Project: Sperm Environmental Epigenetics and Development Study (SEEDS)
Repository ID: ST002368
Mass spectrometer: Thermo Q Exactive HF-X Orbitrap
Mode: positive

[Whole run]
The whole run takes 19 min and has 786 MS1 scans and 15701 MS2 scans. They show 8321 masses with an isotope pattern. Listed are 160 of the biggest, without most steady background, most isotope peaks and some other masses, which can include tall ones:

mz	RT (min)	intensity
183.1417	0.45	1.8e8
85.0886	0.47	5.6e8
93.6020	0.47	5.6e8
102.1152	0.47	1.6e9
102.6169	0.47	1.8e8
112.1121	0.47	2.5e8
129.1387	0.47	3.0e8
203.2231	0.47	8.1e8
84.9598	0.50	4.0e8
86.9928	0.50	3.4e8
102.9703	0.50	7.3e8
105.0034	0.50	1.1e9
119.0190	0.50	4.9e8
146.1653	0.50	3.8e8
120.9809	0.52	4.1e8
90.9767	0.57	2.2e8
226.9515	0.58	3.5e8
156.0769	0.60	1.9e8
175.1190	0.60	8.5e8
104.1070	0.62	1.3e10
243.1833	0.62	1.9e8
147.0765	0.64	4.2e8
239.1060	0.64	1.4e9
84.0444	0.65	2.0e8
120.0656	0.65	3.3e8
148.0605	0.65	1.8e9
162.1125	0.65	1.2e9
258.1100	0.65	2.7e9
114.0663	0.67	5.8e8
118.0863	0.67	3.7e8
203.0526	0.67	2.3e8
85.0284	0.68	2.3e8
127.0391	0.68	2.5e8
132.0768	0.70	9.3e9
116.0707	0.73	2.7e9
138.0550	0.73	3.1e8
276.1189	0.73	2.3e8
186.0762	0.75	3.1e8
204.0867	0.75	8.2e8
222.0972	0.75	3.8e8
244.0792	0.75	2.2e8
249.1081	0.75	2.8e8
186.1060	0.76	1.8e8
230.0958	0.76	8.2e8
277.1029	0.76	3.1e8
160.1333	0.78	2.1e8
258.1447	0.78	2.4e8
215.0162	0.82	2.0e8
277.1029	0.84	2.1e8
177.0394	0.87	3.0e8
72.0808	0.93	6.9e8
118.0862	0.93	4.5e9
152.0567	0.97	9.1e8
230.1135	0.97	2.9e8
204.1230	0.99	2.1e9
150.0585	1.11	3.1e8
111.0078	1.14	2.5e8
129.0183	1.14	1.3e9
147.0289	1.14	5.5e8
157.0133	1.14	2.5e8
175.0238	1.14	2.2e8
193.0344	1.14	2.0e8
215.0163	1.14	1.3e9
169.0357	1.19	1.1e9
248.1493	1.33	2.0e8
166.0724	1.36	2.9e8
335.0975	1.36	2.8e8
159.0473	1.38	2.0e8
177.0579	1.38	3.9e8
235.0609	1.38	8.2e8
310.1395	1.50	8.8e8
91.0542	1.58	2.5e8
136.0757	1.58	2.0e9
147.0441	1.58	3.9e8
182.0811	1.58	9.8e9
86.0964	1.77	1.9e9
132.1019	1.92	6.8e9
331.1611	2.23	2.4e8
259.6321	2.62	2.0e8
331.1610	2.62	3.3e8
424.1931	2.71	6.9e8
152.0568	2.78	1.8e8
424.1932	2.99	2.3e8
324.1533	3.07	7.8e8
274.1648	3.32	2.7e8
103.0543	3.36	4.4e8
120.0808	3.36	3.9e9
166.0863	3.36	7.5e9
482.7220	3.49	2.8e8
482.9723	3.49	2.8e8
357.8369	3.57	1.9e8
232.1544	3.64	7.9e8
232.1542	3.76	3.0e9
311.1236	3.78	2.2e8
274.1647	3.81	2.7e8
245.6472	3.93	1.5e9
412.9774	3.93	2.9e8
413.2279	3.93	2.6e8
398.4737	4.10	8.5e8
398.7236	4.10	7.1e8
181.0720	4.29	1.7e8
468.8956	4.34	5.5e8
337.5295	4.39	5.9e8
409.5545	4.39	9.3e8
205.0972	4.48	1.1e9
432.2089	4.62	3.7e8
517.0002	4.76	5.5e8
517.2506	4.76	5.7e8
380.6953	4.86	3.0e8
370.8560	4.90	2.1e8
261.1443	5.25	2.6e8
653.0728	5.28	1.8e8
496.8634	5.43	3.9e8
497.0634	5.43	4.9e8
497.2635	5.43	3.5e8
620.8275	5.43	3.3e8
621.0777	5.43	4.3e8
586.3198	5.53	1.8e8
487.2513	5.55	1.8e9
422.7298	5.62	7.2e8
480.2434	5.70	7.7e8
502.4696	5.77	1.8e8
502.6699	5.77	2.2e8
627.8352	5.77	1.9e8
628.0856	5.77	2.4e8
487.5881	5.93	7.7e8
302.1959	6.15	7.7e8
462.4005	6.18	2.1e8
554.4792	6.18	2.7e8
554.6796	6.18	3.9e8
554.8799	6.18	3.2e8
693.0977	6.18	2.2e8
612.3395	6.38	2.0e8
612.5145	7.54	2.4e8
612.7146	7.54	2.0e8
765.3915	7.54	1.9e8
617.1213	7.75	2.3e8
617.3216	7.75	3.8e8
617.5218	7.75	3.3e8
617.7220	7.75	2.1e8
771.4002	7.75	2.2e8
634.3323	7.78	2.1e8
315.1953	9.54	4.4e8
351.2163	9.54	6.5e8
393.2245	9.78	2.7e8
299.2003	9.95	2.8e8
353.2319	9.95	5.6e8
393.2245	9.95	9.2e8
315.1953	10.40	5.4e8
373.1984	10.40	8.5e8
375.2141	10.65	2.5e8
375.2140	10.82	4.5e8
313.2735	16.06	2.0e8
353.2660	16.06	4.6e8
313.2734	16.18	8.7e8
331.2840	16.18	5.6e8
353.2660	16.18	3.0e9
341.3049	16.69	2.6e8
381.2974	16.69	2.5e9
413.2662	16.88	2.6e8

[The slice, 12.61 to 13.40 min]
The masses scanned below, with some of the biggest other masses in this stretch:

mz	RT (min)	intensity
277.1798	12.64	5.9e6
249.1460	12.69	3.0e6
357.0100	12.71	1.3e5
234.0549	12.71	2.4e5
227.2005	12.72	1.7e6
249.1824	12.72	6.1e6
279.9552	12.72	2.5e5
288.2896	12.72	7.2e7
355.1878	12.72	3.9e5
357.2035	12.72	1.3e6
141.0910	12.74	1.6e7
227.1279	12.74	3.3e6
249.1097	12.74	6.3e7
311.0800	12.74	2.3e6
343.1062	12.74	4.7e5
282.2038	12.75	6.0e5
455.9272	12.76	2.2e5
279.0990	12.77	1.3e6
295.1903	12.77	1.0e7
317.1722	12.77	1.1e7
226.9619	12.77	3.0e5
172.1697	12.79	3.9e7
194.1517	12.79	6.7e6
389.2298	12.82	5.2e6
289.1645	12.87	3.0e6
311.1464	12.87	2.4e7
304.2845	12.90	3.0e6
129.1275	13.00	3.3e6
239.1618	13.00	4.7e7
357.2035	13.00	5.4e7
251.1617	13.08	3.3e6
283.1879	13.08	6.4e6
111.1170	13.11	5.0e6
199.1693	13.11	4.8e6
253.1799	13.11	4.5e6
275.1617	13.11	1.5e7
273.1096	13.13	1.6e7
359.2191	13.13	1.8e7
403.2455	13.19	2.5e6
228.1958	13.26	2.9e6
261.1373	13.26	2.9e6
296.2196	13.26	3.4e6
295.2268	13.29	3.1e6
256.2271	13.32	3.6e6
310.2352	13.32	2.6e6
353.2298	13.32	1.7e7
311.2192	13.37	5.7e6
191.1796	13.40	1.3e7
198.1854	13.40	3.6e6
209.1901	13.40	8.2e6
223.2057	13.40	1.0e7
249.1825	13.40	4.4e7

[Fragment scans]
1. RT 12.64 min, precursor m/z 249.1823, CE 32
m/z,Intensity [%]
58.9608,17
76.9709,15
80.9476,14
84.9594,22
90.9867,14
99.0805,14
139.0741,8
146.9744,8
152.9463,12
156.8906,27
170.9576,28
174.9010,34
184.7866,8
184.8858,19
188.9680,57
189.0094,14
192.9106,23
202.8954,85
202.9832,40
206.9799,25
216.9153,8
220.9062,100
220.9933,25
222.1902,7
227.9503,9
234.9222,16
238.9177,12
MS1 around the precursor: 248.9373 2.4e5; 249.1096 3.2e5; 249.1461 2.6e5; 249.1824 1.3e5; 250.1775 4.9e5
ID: Best ion formula, uncertain: C14H26NaO2+. This ion alone may not settle the call. Much of the strong signal is not assigned to this ion. The spectrum may be mixed.

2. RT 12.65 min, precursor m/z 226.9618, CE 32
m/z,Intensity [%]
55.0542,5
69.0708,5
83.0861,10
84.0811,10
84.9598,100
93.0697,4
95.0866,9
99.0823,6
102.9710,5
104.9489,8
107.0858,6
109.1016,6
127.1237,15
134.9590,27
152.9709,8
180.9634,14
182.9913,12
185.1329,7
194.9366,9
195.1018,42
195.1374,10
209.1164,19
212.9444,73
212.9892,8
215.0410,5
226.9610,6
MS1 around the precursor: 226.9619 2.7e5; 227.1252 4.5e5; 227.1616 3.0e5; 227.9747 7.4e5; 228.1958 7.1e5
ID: Not annotated. The spectrum may be mixed.

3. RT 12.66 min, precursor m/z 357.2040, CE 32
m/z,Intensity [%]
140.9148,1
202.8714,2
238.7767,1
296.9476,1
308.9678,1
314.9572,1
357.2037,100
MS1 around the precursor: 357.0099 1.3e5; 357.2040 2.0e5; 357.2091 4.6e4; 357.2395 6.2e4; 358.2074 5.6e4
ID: Best ion formula, uncertain: C20H30NaO4+. A better scan would help confirm this. The spectrum may be mixed.

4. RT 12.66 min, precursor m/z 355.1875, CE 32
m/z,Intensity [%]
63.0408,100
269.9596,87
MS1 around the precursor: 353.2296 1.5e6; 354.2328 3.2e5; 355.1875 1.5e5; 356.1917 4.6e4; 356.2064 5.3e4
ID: Best ion formula, uncertain: C20H28NaO4+. A better scan would help confirm this.

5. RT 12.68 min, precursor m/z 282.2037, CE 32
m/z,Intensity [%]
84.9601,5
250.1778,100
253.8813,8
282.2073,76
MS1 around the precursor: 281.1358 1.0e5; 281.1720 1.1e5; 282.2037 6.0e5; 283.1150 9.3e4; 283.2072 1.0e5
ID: Precursor loses CH4O to 250.1778.

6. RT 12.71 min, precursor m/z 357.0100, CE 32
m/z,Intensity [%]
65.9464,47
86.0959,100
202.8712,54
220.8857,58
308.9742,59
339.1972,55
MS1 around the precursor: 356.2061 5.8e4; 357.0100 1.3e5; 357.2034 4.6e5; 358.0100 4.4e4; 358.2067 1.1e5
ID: Likely inorganic or metal-containing ion. The spectrum may be mixed.

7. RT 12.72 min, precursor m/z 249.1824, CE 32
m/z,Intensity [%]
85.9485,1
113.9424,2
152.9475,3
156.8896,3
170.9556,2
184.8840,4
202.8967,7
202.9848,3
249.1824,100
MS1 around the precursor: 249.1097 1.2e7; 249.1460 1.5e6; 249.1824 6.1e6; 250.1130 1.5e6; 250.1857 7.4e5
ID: Likely inorganic or metal-containing ion. A better scan would help confirm this. The spectrum may be mixed.

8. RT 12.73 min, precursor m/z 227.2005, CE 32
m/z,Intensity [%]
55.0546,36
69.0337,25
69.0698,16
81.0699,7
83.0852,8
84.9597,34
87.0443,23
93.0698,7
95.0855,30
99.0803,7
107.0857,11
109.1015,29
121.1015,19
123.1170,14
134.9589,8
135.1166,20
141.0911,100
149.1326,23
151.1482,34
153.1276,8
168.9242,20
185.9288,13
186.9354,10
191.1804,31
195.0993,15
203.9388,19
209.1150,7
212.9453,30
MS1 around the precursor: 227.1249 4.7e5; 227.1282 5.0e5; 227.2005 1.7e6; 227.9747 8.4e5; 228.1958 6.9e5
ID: Ion C14H27O2+, likely [M+H]+ of C14H26O2; structure open.
Annotated peaks: 55.0546 = C4H7+; 69.0337 = C4H5O+; 69.0698 = C5H9+; 81.0699 = C6H9+; 83.0852 = C6H11+; 87.0443 = C4H7O2+; 93.0698 = C7H9+; 95.0855 = C7H11+; 99.0803 = C6H11O+; 107.0857 = C8H11+; 109.1015 = C8H13+; 121.1015 = C9H13+; 123.1170 = C9H15+; 141.0911 = C8H13O2+ loss of C6H14; 149.1326 = C11H17+; 151.1482 = C11H19+ loss of C3H8O2; 153.1276 = C10H17O+ loss of C4H10O; 191.1804 = C14H23+ loss of 2 H2O

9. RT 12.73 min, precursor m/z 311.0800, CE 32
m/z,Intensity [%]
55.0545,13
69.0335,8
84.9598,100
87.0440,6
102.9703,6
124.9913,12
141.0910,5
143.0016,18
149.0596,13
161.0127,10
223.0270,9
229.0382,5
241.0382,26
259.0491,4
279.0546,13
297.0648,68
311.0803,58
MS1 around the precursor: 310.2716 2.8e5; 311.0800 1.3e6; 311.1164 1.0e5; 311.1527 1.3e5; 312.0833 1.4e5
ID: Precursor loses CH4O to 279.0546. Low-mass fragments fit 87.0440 C4H7O2+, 69.0335 C4H5O+, 55.0545 C4H7+.

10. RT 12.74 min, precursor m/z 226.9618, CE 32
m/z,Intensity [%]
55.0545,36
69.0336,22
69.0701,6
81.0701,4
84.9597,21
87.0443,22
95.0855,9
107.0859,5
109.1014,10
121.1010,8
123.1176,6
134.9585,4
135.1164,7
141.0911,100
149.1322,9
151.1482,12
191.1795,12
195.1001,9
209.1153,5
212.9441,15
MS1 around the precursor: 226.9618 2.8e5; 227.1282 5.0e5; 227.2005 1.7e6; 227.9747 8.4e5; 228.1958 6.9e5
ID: Unknown. The spectrum may be mixed.

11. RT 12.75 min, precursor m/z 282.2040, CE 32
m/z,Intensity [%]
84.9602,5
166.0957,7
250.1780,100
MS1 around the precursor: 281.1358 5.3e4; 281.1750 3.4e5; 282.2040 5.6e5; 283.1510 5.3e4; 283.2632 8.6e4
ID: Precursor loses CH4O to 250.1780.

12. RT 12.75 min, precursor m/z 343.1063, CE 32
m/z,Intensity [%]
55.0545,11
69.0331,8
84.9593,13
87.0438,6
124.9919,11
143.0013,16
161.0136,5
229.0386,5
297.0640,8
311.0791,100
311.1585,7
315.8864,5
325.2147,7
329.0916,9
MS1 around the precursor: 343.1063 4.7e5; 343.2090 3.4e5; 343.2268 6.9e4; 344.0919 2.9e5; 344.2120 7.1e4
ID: Precursor loses CH4O to 311.0791. Low-mass fragments fit 87.0438 C4H7O2+, 69.0331 C4H5O+, 55.0545 C4H7+. The spectrum may be mixed.

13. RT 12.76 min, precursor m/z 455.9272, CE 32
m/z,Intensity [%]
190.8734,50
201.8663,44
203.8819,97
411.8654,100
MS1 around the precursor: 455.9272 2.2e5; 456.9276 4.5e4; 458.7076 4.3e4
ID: Likely inorganic or metal-containing ion.

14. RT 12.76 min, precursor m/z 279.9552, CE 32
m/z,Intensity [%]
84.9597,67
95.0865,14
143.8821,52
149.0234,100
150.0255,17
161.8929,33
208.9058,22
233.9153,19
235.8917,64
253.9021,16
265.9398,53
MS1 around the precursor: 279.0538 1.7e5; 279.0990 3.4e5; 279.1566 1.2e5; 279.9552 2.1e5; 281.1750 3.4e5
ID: Likely inorganic or metal-containing ion.

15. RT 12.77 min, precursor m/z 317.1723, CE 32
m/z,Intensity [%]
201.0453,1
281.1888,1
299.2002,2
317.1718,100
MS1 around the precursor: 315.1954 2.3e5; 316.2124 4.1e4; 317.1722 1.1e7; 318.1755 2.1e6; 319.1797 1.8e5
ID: Best ion formula, uncertain: C17H26NaO4+. A better scan would help confirm this.

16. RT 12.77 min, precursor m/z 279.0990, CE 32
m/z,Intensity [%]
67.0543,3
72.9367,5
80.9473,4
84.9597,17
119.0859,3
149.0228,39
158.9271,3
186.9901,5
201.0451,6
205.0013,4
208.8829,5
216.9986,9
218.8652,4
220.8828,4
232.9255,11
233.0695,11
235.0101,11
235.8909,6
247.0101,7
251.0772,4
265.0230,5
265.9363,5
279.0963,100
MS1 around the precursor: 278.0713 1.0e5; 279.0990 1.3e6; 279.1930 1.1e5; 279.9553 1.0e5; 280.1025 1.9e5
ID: Low-mass fragments fit 119.0859 C9H11+, 67.0543 C5H7+.

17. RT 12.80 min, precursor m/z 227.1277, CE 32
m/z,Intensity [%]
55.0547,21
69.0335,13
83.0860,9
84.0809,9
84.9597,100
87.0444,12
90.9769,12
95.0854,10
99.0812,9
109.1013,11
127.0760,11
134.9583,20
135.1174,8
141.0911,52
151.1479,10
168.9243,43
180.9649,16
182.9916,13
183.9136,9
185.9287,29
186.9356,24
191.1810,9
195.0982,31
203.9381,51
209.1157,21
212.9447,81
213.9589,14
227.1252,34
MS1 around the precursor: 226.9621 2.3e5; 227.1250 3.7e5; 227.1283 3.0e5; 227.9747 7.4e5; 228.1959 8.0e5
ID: Composition C12H19O4+; not identified further. A better scan would help confirm this. Much of the strong signal is not assigned to this ion. The spectrum may be mixed.

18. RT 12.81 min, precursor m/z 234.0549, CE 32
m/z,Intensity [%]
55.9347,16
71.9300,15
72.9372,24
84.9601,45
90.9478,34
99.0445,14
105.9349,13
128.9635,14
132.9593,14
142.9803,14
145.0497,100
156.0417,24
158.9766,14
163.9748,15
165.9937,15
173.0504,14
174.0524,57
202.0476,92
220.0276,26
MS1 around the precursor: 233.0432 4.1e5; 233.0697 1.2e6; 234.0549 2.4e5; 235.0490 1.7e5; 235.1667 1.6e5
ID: Low-mass fragments fit 145.0497 C6H9O4+, 99.0445 C5H7O2+.

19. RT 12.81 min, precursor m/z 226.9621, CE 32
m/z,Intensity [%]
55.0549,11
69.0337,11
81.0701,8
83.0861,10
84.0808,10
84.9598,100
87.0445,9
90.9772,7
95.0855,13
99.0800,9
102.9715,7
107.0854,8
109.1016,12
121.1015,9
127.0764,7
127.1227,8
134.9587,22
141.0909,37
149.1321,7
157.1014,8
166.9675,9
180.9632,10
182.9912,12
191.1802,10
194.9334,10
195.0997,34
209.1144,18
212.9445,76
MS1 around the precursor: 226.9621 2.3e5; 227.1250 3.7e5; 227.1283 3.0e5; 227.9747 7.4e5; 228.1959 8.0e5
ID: Not annotated. The spectrum may be mixed.

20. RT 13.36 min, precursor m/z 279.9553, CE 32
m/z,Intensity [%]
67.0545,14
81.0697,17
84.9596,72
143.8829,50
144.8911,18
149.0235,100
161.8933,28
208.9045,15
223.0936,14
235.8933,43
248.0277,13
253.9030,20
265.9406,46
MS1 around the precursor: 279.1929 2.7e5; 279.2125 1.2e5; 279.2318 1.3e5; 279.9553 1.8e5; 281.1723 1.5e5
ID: Likely inorganic or metal-containing ion. The spectrum may be mixed.

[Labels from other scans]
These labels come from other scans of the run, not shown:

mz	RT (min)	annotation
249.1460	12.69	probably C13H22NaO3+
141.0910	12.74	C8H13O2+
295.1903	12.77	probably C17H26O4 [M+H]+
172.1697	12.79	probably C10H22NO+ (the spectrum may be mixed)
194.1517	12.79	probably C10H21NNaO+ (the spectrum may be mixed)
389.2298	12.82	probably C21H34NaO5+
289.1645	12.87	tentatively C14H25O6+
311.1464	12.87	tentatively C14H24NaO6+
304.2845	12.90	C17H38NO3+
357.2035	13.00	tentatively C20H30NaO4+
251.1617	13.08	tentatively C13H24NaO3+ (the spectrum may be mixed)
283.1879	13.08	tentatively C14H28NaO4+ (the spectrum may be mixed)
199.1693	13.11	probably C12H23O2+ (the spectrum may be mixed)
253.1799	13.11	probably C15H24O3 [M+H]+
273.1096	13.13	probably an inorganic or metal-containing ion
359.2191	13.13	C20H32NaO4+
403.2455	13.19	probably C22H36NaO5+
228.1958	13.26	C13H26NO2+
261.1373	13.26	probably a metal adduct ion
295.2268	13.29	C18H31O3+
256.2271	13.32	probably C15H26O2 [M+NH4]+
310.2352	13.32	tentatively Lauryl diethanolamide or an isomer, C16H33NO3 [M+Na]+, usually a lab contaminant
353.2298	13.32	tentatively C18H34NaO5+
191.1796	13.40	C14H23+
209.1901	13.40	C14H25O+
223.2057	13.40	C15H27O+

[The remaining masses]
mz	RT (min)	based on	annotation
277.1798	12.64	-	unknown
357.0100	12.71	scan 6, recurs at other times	probably an inorganic or metal-containing ion (perhaps background, or a peak's tail)
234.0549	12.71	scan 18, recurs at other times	unknown (perhaps background, or a peak's tail)
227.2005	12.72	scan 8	probably C14H26O2 [M+H]+
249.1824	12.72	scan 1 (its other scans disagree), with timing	probably [M+Na]+ of the molecule that gives 227.2005 (C14H26O2)
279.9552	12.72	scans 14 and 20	probably an inorganic or metal-containing ion
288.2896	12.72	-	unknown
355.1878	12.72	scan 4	tentatively C20H28NaO4+
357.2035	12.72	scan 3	tentatively C20H30NaO4+ (the spectrum may be mixed)
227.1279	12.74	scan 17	probably C12H19O4+ (the spectrum may be mixed)
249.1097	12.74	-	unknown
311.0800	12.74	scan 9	unknown
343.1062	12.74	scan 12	unknown
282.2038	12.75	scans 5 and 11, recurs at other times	unknown (perhaps background, or a peak's tail)
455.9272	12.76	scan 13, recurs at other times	probably an inorganic or metal-containing ion (perhaps background, or a peak's tail)
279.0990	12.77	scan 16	unknown
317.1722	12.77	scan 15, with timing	probably [M+Na]+ of the molecule that gives 295.1903 (C17H26O4)
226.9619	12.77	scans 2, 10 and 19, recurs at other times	unknown (perhaps background, or a peak's tail)
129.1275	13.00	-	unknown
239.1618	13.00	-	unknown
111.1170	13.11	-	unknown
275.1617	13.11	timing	probably [M+Na]+ of the molecule that gives 253.1799 (C15H24O3)
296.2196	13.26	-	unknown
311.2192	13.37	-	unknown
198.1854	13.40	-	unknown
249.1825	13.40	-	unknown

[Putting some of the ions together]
- At 12.72 min, 2 masses probably come from one molecule, C14H26O2: 227.2005 [M+H]+ and 249.1824 [M+Na]+.
- At 12.77 min, 2 masses probably come from one molecule, C17H26O4: 295.1903 [M+H]+ and 317.1722 [M+Na]+.
- At 13.11 min, 2 masses probably come from one molecule, C15H24O3: 253.1799 [M+H]+ and 275.1617 [M+Na]+.